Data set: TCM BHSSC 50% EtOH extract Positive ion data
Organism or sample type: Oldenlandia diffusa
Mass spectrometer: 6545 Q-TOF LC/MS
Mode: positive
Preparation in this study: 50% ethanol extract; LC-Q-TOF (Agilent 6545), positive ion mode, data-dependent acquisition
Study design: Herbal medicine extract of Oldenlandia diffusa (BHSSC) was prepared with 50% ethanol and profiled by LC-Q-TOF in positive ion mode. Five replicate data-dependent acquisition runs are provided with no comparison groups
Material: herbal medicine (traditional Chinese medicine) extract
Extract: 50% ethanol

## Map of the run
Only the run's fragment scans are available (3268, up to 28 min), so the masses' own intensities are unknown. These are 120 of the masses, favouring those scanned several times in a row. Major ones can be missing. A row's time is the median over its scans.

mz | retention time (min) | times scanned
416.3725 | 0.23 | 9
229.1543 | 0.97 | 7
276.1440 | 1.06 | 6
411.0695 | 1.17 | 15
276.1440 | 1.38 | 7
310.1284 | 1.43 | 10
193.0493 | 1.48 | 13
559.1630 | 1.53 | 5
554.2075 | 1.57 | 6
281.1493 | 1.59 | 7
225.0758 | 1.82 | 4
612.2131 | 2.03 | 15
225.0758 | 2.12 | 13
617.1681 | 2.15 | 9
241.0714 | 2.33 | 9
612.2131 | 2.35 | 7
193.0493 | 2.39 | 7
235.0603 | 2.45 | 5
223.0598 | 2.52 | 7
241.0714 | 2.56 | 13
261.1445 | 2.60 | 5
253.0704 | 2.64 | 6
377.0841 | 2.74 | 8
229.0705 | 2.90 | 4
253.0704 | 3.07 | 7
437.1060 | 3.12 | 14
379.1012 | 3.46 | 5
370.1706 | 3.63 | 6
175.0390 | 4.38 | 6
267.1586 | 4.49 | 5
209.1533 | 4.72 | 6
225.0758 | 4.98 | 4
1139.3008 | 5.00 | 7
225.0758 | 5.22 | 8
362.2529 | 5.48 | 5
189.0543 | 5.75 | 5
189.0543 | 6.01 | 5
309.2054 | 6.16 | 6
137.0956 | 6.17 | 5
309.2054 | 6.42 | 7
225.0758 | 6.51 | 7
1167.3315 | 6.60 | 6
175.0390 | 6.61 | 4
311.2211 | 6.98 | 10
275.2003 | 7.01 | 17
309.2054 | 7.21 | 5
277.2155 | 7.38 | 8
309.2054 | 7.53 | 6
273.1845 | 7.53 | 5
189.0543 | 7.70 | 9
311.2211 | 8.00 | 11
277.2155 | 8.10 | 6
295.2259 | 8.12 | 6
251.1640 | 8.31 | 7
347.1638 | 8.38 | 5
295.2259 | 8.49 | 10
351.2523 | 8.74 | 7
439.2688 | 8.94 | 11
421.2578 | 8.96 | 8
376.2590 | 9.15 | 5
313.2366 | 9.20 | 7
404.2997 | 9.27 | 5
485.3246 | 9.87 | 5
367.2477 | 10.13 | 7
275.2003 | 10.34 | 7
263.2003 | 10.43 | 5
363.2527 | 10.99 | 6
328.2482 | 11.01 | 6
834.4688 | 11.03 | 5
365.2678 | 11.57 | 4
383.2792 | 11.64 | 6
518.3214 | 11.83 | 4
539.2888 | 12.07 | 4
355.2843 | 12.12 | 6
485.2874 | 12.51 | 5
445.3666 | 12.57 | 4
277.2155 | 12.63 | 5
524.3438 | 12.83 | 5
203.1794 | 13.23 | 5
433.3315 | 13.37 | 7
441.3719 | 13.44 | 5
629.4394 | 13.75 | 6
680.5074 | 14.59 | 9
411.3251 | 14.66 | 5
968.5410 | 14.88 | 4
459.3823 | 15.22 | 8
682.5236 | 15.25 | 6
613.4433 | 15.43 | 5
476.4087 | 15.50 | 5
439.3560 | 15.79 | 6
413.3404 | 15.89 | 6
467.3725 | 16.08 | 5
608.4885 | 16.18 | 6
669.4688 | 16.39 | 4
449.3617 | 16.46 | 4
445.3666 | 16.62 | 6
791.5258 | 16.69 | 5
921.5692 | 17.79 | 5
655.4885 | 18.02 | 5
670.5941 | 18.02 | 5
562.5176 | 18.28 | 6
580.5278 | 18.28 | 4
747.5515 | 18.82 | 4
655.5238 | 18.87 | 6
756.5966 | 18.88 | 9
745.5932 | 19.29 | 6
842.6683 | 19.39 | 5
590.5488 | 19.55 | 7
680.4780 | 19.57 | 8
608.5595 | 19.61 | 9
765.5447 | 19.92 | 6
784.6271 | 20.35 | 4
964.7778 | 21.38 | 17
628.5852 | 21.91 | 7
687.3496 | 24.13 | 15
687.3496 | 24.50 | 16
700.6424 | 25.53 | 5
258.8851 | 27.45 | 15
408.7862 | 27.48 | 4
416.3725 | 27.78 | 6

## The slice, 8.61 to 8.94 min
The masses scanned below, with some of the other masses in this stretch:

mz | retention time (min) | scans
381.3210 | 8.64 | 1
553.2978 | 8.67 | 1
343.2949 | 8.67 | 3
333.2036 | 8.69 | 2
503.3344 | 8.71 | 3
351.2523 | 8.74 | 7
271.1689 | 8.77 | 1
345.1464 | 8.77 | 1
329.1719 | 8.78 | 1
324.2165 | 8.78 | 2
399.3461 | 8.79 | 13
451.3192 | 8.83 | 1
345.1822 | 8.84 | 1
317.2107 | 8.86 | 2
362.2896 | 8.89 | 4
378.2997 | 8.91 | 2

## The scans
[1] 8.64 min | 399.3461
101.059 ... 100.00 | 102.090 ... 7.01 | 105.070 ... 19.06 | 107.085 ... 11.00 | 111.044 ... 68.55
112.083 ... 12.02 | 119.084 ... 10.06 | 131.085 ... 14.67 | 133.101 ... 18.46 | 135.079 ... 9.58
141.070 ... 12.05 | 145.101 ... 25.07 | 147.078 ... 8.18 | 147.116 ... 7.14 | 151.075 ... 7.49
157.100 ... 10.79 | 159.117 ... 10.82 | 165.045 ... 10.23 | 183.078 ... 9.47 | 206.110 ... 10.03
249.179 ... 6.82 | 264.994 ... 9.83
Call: Ion C24H47O4+, likely [M+H]+ of C24H46O4; structure open. Confidence 0.74. Likely class: Fatty Acyls.
Peak assignments:
  101.059 C5H9O2+
  105.070 C8H9+
  107.085 C8H11+
  111.044 C6H7O2+
  119.084 C9H11+
  131.085 C10H11+
  135.079 C9H11O+
  145.101 C11H13+
  147.116 C11H15+
  151.075 C9H11O2+
  157.100 C12H13+
  159.117 C12H15+

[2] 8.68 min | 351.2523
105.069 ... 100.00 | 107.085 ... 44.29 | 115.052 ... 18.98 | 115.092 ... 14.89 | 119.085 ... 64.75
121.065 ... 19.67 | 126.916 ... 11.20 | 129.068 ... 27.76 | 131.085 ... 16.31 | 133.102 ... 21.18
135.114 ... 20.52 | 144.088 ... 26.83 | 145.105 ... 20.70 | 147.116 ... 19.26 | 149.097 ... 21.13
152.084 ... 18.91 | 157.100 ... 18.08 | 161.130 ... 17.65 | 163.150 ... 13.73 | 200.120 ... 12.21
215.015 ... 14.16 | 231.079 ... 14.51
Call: Composition C21H35O4+; not identified further. Confidence 1.00.
Structure candidates, most likely first:
  Tetrahydrocorticosterone, CC12CC(O)C3C(CCC4CC(O)CCC43C)C1CCC2C(=O)CO as [M+H]+ (0.23)
  Beta-Cortol, CC12CCC(O)CC1CCC1C2C(O)CC2(C)C1CCC2(O)C(O)CO as [M+H-H2O]+ (0.05)
  other (0.72)
Peak assignments:
  105.069 C8H9+
  107.085 C8H11+
  119.085 C9H11+
  121.065 C8H9O+
  131.085 C10H11+
  147.116 C11H15+
  157.100 C12H13+

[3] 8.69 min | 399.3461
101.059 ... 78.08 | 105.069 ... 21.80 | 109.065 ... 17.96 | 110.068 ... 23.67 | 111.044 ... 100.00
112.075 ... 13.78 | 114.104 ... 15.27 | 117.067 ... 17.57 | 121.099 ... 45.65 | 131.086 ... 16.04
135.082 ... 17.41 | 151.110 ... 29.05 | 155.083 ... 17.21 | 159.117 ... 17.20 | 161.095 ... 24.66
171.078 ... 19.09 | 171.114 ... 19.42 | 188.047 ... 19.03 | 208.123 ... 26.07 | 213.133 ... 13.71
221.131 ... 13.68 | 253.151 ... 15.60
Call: Ion C24H47O4+, likely [M+H]+ of C24H46O4; structure open.

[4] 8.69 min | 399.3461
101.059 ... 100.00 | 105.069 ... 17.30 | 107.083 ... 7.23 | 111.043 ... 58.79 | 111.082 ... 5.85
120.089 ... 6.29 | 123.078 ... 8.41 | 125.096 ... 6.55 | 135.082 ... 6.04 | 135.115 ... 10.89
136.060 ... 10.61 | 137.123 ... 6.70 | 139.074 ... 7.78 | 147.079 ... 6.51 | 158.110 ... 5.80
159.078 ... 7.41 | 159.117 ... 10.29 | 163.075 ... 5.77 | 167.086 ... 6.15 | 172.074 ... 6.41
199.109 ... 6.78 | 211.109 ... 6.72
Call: Ion C24H47O4+, likely [M+H]+ of C24H46O4; structure open. Confidence 0.82. Likely class: Fatty Acyls.
Structure candidates for C24H46O4 [M+H]+, most likely first:
  bis(7-methyloctyl) hexanedioate, CC(C)CCCCCCOC(=O)CCCCC(=O)OCCCCCCC(C)C (0.13)
  6-octadecoxy-6-oxohexanoic acid, CCCCCCCCCCCCCCCCCCOC(=O)CCCCC(=O)O (0.05)
  dinonyl hexanedioate, CCCCCCCCCOC(=O)CCCCC(=O)OCCCCCCCCC (0.04)
  other (0.78)
Peak assignments:
  101.059 C5H9O2+
  105.069 C8H9+
  111.043 C6H7O2+
  125.096 C8H13O+
  139.074 C8H11O2+
  147.079 C10H11O+

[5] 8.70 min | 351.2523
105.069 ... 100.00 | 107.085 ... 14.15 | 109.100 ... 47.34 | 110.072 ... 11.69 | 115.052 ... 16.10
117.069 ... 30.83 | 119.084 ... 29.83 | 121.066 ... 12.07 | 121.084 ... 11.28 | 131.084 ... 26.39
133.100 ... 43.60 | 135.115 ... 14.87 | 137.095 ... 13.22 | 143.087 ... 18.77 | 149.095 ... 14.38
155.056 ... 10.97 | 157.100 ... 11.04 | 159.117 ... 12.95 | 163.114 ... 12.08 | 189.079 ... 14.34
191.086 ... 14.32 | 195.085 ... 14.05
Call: Composition C21H35O4+; not identified further. Confidence 0.99.
Structure candidates for C21H34O4 [M+H]+, most likely first:
  Pregnanetriolone, CC(O)C1(O)CCC2C3CCC4CC(O)CCC4(C)C3C(=O)CC21C (0.23)
  other (0.77)
Peak assignments:
  105.069 C8H9+
  107.085 C8H11+
  109.100 C8H13+
  117.069 C9H9+
  119.084 C9H11+
  131.084 C10H11+
  137.095 C9H13O+
  149.095 C10H13O+
  157.100 C12H13+
  159.117 C12H15+

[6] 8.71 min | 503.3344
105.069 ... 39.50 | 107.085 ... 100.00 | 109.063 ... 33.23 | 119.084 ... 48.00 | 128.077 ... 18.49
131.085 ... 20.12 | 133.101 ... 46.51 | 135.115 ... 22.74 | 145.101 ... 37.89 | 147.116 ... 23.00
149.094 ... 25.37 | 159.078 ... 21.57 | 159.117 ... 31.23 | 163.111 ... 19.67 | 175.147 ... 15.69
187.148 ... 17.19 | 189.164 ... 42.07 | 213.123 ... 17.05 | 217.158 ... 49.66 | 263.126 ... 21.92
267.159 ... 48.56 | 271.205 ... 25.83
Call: Tentative composition C30H47O6+. Confidence 0.57.
Peak assignments:
  105.069 C8H9+
  107.085 C8H11+
  119.084 C9H11+
  131.085 C10H11+
  145.101 C11H13+
  147.116 C11H15+
  163.111 C11H15O+
  175.147 C13H19+
  187.148 C14H19+
  217.158 C15H21O+
  263.126 C15H19O4+
  271.205 C19H27O+

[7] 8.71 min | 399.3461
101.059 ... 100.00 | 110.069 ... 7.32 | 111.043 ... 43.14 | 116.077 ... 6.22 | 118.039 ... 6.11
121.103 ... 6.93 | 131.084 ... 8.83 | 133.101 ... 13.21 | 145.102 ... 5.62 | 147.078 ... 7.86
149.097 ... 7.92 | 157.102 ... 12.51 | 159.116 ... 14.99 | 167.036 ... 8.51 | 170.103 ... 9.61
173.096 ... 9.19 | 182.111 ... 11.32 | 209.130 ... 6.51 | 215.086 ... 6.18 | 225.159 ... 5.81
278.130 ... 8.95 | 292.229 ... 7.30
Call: Ion C24H47O4+, likely [M+H]+ of C24H46O4; structure open. Confidence 0.75. Likely class: Fatty Acyls.
Structure candidates for C24H46O4 [M+H]+, most likely first:
  bis(7-methyloctyl) hexanedioate, CC(C)CCCCCCOC(=O)CCCCC(=O)OCCCCCCC(C)C (0.13)
  6-octadecoxy-6-oxohexanoic acid, CCCCCCCCCCCCCCCCCCOC(=O)CCCCC(=O)O (0.05)
  dinonyl hexanedioate, CCCCCCCCCOC(=O)CCCCC(=O)OCCCCCCCCC (0.05)
  6-O-decyl 1-O-octyl hexanedioate, CCCCCCCCCCOC(=O)CCCCC(=O)OCCCCCCCC (0.03)
  other (0.74)
Peak assignments:
  101.059 C5H9O2+
  111.043 C6H7O2+
  131.084 C10H11+
  159.116 C12H15+

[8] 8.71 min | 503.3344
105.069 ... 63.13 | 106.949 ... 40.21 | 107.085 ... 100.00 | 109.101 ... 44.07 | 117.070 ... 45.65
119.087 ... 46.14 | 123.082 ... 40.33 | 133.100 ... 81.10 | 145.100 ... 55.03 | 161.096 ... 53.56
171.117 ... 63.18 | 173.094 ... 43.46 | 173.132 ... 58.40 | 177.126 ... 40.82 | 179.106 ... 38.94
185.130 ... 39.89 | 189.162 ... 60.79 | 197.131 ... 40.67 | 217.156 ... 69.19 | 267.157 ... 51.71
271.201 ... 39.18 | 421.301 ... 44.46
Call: Fragments with one fitting formula: 145.100 C11H13+, 117.070 C9H9+, 109.101 C8H13+, 107.085 C8H11+, 105.069 C8H9+.

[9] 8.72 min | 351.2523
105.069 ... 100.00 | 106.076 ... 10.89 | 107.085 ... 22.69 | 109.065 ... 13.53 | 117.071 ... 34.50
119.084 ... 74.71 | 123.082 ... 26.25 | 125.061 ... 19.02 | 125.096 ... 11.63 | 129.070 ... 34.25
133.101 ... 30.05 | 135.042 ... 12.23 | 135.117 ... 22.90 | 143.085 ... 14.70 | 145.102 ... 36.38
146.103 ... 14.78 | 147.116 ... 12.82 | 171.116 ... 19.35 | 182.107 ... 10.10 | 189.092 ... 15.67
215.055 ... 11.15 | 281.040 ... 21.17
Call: Ion C21H35O4+, likely [M+H]+ of C21H34O4; structure open. This scan alone may not settle the call. Confidence 0.85.
Peak assignments:
  105.069 C8H9+
  106.076 C8H10+•
  107.085 C8H11+
  109.065 C7H9O+
  119.084 C9H11+
  125.096 C8H13O+
  129.070 C10H9+
  143.085 C11H11+
  147.116 C11H15+
  171.116 C13H15+

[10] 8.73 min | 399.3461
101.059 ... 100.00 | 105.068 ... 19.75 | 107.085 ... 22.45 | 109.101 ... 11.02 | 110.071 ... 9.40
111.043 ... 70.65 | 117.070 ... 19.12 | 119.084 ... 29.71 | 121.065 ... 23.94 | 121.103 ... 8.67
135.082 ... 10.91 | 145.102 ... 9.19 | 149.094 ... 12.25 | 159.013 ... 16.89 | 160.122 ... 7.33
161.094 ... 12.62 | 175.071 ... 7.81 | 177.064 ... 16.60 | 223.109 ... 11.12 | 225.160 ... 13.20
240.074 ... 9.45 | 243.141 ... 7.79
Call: Ion C24H47O4+, likely [M+H]+ of C24H46O4; structure open. Confidence 0.72. Likely class: Fatty Acyls.
Peak assignments:
  101.059 C5H9O2+
  107.085 C8H11+
  109.101 C8H13+
  111.043 C6H7O2+
  161.094 C11H13O+

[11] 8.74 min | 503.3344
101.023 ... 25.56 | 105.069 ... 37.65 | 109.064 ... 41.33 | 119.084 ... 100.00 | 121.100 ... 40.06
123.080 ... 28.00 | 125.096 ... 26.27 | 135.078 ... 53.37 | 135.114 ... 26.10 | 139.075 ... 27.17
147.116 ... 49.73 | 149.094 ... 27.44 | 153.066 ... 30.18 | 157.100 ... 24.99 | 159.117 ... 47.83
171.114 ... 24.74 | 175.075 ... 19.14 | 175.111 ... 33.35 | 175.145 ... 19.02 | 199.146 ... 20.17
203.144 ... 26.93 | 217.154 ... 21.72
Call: Fragments with one fitting formula: 157.100 C12H13+, 147.116 C11H15+, 123.080 C8H11O+, 109.064 C7H9O+, 105.069 C8H9+, 101.023 C4H5O3+.

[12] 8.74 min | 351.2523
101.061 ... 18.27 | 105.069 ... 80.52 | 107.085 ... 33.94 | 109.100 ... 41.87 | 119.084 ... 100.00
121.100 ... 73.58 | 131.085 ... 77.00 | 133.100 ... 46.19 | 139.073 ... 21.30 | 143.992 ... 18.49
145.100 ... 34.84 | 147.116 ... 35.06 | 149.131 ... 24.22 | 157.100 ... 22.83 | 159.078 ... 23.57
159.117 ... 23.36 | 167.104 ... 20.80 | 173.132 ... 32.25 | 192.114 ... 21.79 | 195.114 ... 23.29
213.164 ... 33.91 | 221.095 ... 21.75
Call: Ion C21H35O4+, likely [M+H]+ of C21H34O4; structure open. Confidence 0.92.
Peak assignments:
  105.069 C8H9+
  107.085 C8H11+
  109.100 C8H13+
  119.084 C9H11+
  131.085 C10H11+
  145.100 C11H13+
  147.116 C11H15+
  149.131 C11H17+
  157.100 C12H13+
  173.132 C13H17+
  192.114 C12H16O2+•

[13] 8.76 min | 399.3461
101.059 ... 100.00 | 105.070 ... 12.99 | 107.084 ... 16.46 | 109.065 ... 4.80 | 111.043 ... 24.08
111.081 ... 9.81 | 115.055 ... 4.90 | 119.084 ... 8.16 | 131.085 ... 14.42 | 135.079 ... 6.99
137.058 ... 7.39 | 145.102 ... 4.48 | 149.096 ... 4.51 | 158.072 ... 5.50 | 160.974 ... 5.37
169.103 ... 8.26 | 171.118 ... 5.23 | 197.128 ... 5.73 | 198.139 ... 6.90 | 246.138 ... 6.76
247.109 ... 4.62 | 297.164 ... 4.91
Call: Tentative composition C24H47O4+. Confidence 0.87. Likely class: Fatty Acyls.
Peak assignments:
  101.059 C5H9O2+
  105.070 C8H9+
  107.084 C8H11+
  109.065 C7H9O+
  111.043 C6H7O2+
  111.081 C7H11O+
  119.084 C9H11+
  131.085 C10H11+
  135.079 C9H11O+
  137.058 C8H9O2+
  149.096 C10H13O+

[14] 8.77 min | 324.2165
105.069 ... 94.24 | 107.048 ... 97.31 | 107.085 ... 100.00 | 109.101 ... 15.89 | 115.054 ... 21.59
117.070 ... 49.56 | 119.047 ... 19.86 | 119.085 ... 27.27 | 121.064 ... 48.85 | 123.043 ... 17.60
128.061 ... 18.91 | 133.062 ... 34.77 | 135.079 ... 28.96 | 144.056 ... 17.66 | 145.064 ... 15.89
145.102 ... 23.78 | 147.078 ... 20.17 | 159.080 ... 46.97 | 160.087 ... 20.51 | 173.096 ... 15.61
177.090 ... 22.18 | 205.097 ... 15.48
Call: Tentative composition C18H30NO4+. Confidence 0.81.
Peak assignments:
  105.069 C8H9+
  107.048 C7H7O+
  107.085 C8H11+
  109.101 C8H13+
  115.054 C9H7+
  117.070 C9H9+
  119.085 C9H11+
  121.064 C8H9O+
  123.043 C7H7O2+
  128.061 C10H8+•
  135.079 C9H11O+
  144.056 C10H8O+•
  145.064 C10H9O+
  159.080 C11H11O+
  160.087 C11H12O+•
  173.096 C12H13O+
  177.090 C11H13O2+

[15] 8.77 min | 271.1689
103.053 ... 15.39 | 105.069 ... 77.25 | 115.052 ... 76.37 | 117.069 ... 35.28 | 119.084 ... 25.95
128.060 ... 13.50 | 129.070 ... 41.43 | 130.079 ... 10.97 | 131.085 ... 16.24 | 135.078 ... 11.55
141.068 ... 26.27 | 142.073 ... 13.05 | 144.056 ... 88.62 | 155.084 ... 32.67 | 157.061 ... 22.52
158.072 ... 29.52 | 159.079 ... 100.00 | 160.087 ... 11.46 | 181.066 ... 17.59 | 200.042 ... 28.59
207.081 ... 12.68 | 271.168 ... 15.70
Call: Ion C18H23O2+, likely [M+H]+ of C18H22O2; structure open. Confidence 0.78.
Structure candidates for C18H22O2 [M+H]+, most likely first:
  Trenbolone, CC12C=CC3=C4CCC(=O)C=C4CCC3C1CCC2O (0.32)
  other (0.68)
Peak assignments:
  103.053 C8H7+
  105.069 C8H9+
  117.069 C9H9+
  129.070 C10H9+
  131.085 C10H11+
  141.068 C11H9+
  144.056 C10H8O+•
  158.072 C11H10O+•
  159.079 C11H11O+
  160.087 C11H12O+•
  271.168 C18H23O2+ precursor

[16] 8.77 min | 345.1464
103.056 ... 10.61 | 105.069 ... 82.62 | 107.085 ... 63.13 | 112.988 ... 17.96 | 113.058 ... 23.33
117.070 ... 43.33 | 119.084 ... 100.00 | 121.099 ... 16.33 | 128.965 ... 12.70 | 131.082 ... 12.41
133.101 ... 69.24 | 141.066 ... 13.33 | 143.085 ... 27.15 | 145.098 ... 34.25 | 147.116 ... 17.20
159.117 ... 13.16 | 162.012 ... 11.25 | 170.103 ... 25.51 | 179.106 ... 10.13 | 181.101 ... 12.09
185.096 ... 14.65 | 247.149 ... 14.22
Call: Tentative composition C18H26KO4+. This ion alone may not settle the call. Confidence 0.71.
Peak assignments:
  105.069 C8H9+
  107.085 C8H11+
  119.084 C9H11+
  143.085 C11H11+
  147.116 C11H15+
  179.106 C11H15O2+
  181.101 C14H13+
  185.096 C13H13O+

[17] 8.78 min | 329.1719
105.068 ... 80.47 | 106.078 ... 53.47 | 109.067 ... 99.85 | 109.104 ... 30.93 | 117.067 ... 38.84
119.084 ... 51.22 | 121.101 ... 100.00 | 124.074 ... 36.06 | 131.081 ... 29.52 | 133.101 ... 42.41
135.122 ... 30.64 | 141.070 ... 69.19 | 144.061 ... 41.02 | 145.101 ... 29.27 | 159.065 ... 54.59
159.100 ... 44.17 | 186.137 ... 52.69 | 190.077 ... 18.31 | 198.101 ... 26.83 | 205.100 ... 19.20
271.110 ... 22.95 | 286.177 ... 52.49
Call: Composition C18H26NaO4+; not identified further. This ion alone may not settle the call.

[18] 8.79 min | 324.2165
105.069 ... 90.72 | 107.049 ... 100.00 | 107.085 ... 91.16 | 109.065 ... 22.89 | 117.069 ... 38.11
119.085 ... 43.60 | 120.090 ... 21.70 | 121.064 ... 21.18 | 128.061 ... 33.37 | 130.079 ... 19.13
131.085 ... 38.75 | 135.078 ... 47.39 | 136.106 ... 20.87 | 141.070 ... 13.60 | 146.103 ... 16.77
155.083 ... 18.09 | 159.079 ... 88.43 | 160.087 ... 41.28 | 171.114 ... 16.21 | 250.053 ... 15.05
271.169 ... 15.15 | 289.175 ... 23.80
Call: Composition C18H30NO4+; not identified further. Confidence 0.98.
Peak assignments:
  105.069 C8H9+
  107.049 C7H7O+
  107.085 C8H11+
  109.065 C7H9O+
  117.069 C9H9+
  119.085 C9H11+
  121.064 C8H9O+
  128.061 C10H8+•
  131.085 C10H11+
  141.070 C11H9+
  159.079 C11H11O+
  160.087 C11H12O+•
  271.169 C18H23O2+ (loss of 2 H2O + NH3)

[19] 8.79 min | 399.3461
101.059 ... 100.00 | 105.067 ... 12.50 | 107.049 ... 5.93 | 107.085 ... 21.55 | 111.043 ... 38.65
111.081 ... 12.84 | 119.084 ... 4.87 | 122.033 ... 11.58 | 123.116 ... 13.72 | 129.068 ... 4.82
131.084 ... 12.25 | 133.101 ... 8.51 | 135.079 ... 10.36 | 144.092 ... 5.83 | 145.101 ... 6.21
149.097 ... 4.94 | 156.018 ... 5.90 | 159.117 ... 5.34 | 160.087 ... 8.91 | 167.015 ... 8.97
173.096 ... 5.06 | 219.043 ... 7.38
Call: Ion C24H47O4+, likely [M+H]+ of C24H46O4; structure open. Confidence 0.80. Likely class: Fatty Acyls.
Peak assignments:
  101.059 C5H9O2+
  107.049 C7H7O+
  107.085 C8H11+
  111.043 C6H7O2+
  123.116 C9H15+
  135.079 C9H11O+
  145.101 C11H13+

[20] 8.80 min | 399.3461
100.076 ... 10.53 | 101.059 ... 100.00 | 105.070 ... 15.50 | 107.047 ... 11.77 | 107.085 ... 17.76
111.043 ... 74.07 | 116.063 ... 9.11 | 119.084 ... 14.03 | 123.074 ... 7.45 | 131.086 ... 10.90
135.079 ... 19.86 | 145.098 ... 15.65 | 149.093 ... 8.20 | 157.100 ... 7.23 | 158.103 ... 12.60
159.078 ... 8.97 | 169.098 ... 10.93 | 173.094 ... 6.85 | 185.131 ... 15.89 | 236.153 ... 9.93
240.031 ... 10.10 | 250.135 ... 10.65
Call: Ion C24H47O4+, likely [M+H]+ of C24H46O4; structure open. Confidence 0.81. Likely class: Fatty Acyls.
Peak assignments:
  101.059 C5H9O2+
  105.070 C8H9+
  107.085 C8H11+
  111.043 C6H7O2+
  119.084 C9H11+
  135.079 C9H11O+
  157.100 C12H13+
  185.131 C14H17+

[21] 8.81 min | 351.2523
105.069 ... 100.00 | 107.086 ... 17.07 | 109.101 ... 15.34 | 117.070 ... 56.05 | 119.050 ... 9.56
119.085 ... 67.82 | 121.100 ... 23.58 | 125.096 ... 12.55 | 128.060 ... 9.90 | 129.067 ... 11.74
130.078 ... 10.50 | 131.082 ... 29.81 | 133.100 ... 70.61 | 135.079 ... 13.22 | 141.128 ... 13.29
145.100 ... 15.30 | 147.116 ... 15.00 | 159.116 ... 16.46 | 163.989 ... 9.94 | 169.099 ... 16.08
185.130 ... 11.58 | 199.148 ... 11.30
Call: Ion C21H35O4+, likely [M+H]+ of C21H34O4; structure open. Confidence 0.83.
Peak assignments:
  105.069 C8H9+
  107.086 C8H11+
  109.101 C8H13+
  117.070 C9H9+
  119.085 C9H11+
  125.096 C8H13O+
  135.079 C9H11O+
  141.128 C9H17O+
  145.100 C11H13+
  147.116 C11H15+
  159.116 C12H15+

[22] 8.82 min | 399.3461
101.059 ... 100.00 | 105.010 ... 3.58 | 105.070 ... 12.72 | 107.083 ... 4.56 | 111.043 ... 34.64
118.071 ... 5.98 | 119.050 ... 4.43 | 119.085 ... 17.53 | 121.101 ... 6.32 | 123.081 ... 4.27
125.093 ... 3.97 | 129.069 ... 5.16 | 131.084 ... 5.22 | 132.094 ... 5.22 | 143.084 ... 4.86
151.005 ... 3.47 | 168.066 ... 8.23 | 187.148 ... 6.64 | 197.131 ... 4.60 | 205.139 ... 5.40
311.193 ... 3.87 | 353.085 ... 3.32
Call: Ion C24H47O4+, likely [M+H]+ of C24H46O4; structure open. Confidence 0.78. Likely class: Fatty Acyls.
Peak assignments:
  101.059 C5H9O2+
  105.070 C8H9+
  111.043 C6H7O2+
  119.085 C9H11+
  123.081 C8H11O+
  129.069 C10H9+
  131.084 C10H11+
  143.084 C11H11+

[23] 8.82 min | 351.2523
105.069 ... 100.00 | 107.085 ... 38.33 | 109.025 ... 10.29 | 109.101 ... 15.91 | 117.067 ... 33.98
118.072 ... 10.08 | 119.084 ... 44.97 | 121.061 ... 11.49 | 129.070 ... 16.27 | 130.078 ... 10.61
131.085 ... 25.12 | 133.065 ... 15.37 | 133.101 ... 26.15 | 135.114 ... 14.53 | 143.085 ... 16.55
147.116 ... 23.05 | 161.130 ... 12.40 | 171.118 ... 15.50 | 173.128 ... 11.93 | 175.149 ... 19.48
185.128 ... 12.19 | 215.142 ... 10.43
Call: Ion C21H35O4+, likely [M+H]+ of C21H34O4; structure open. Confidence 0.79.
Peak assignments:
  105.069 C8H9+
  107.085 C8H11+
  109.101 C8H13+
  119.084 C9H11+
  129.070 C10H9+
  130.078 C10H10+•
  131.085 C10H11+
  133.065 C9H9O+
  143.085 C11H11+
  147.116 C11H15+

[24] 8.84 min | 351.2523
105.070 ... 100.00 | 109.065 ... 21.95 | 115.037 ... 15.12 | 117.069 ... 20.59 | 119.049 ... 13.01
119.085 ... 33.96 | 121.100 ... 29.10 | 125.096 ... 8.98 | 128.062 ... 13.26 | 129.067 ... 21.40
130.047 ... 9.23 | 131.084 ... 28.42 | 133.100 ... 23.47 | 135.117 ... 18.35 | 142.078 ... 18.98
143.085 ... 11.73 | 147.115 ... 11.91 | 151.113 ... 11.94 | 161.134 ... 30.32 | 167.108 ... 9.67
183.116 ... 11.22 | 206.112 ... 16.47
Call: Composition C21H35O4+; not identified further. Confidence 0.96.
Peak assignments:
  105.070 C8H9+
  109.065 C7H9O+
  117.069 C9H9+
  119.049 C8H7O+
  119.085 C9H11+
  125.096 C8H13O+
  128.062 C10H8+•
  131.084 C10H11+
  135.117 C10H15+
  143.085 C11H11+
  147.115 C11H15+
  183.116 C14H15+

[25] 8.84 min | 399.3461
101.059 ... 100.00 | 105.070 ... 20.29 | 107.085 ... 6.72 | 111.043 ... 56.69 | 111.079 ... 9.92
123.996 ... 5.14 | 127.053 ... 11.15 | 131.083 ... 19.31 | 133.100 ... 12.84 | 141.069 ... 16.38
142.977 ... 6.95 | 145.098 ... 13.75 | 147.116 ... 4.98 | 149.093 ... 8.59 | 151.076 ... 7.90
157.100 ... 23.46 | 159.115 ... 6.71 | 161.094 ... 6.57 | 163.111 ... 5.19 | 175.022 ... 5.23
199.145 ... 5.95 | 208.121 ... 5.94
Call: Ion C24H47O4+, likely [M+H]+ of C24H46O4; structure open. Confidence 0.79. Likely class: Fatty Acyls.
Peak assignments:
  101.059 C5H9O2+
  105.070 C8H9+
  107.085 C8H11+
  111.043 C6H7O2+
  147.116 C11H15+
  157.100 C12H13+
  159.115 C12H15+
  161.094 C11H13O+
  163.111 C11H15O+

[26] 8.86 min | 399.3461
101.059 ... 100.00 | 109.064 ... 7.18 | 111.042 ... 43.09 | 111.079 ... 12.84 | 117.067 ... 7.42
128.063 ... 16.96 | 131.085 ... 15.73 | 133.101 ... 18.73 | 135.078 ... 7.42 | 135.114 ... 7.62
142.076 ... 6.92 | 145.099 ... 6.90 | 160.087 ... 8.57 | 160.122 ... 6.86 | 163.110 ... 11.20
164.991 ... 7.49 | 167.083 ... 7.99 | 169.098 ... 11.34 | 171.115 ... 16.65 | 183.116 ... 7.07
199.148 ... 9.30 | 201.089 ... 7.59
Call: Tentative composition C24H47O4+. Confidence 0.85. Likely class: Fatty Acyls.
Structure candidates for C24H46O4 [M+H]+, most likely first:
  bis(7-methyloctyl) hexanedioate, CC(C)CCCCCCOC(=O)CCCCC(=O)OCCCCCCC(C)C (0.11)
  6-octadecoxy-6-oxohexanoic acid, CCCCCCCCCCCCCCCCCCOC(=O)CCCCC(=O)O (0.05)
  dinonyl hexanedioate, CCCCCCCCCOC(=O)CCCCC(=O)OCCCCCCCCC (0.05)
  other (0.79)
Peak assignments:
  101.059 C5H9O2+
  109.064 C7H9O+
  131.085 C10H11+
  163.110 C11H15O+
  199.148 C15H19+

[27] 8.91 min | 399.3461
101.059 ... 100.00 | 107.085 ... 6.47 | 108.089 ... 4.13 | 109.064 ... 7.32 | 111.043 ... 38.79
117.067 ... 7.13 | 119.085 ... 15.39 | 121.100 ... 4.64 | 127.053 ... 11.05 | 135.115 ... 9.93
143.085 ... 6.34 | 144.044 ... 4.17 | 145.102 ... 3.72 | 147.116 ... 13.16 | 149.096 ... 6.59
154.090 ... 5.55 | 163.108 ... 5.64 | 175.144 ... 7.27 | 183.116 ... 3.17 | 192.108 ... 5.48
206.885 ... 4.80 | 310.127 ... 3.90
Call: Ion C24H47O4+, likely [M+H]+ of C24H46O4; structure open. Confidence 0.78. Likely class: Fatty Acyls.
Peak assignments:
  101.059 C5H9O2+
  107.085 C8H11+
  109.064 C7H9O+
  111.043 C6H7O2+
  119.085 C9H11+
  143.085 C11H11+
  147.116 C11H15+
  149.096 C10H13O+

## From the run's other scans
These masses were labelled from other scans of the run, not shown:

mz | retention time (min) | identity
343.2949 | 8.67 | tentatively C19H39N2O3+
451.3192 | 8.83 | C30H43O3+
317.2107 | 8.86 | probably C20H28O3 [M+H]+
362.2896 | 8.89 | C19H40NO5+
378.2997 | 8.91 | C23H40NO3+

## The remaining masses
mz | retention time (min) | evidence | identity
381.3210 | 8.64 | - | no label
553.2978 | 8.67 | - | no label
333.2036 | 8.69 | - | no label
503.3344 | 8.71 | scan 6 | tentatively C30H47O6+
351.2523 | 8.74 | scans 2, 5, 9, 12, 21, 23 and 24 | probably C21H34O4 [M+H]+
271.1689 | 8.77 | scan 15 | probably C18H22O2 [M+H]+
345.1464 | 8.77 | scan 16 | tentatively C18H26KO4+
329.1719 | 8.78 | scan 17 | probably C18H26NaO4+
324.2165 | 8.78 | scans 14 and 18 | tentatively C18H30NO4+
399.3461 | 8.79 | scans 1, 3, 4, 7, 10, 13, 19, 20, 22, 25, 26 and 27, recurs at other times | probably C24H46O4 [M+H]+ (perhaps background, or a peak's tail)
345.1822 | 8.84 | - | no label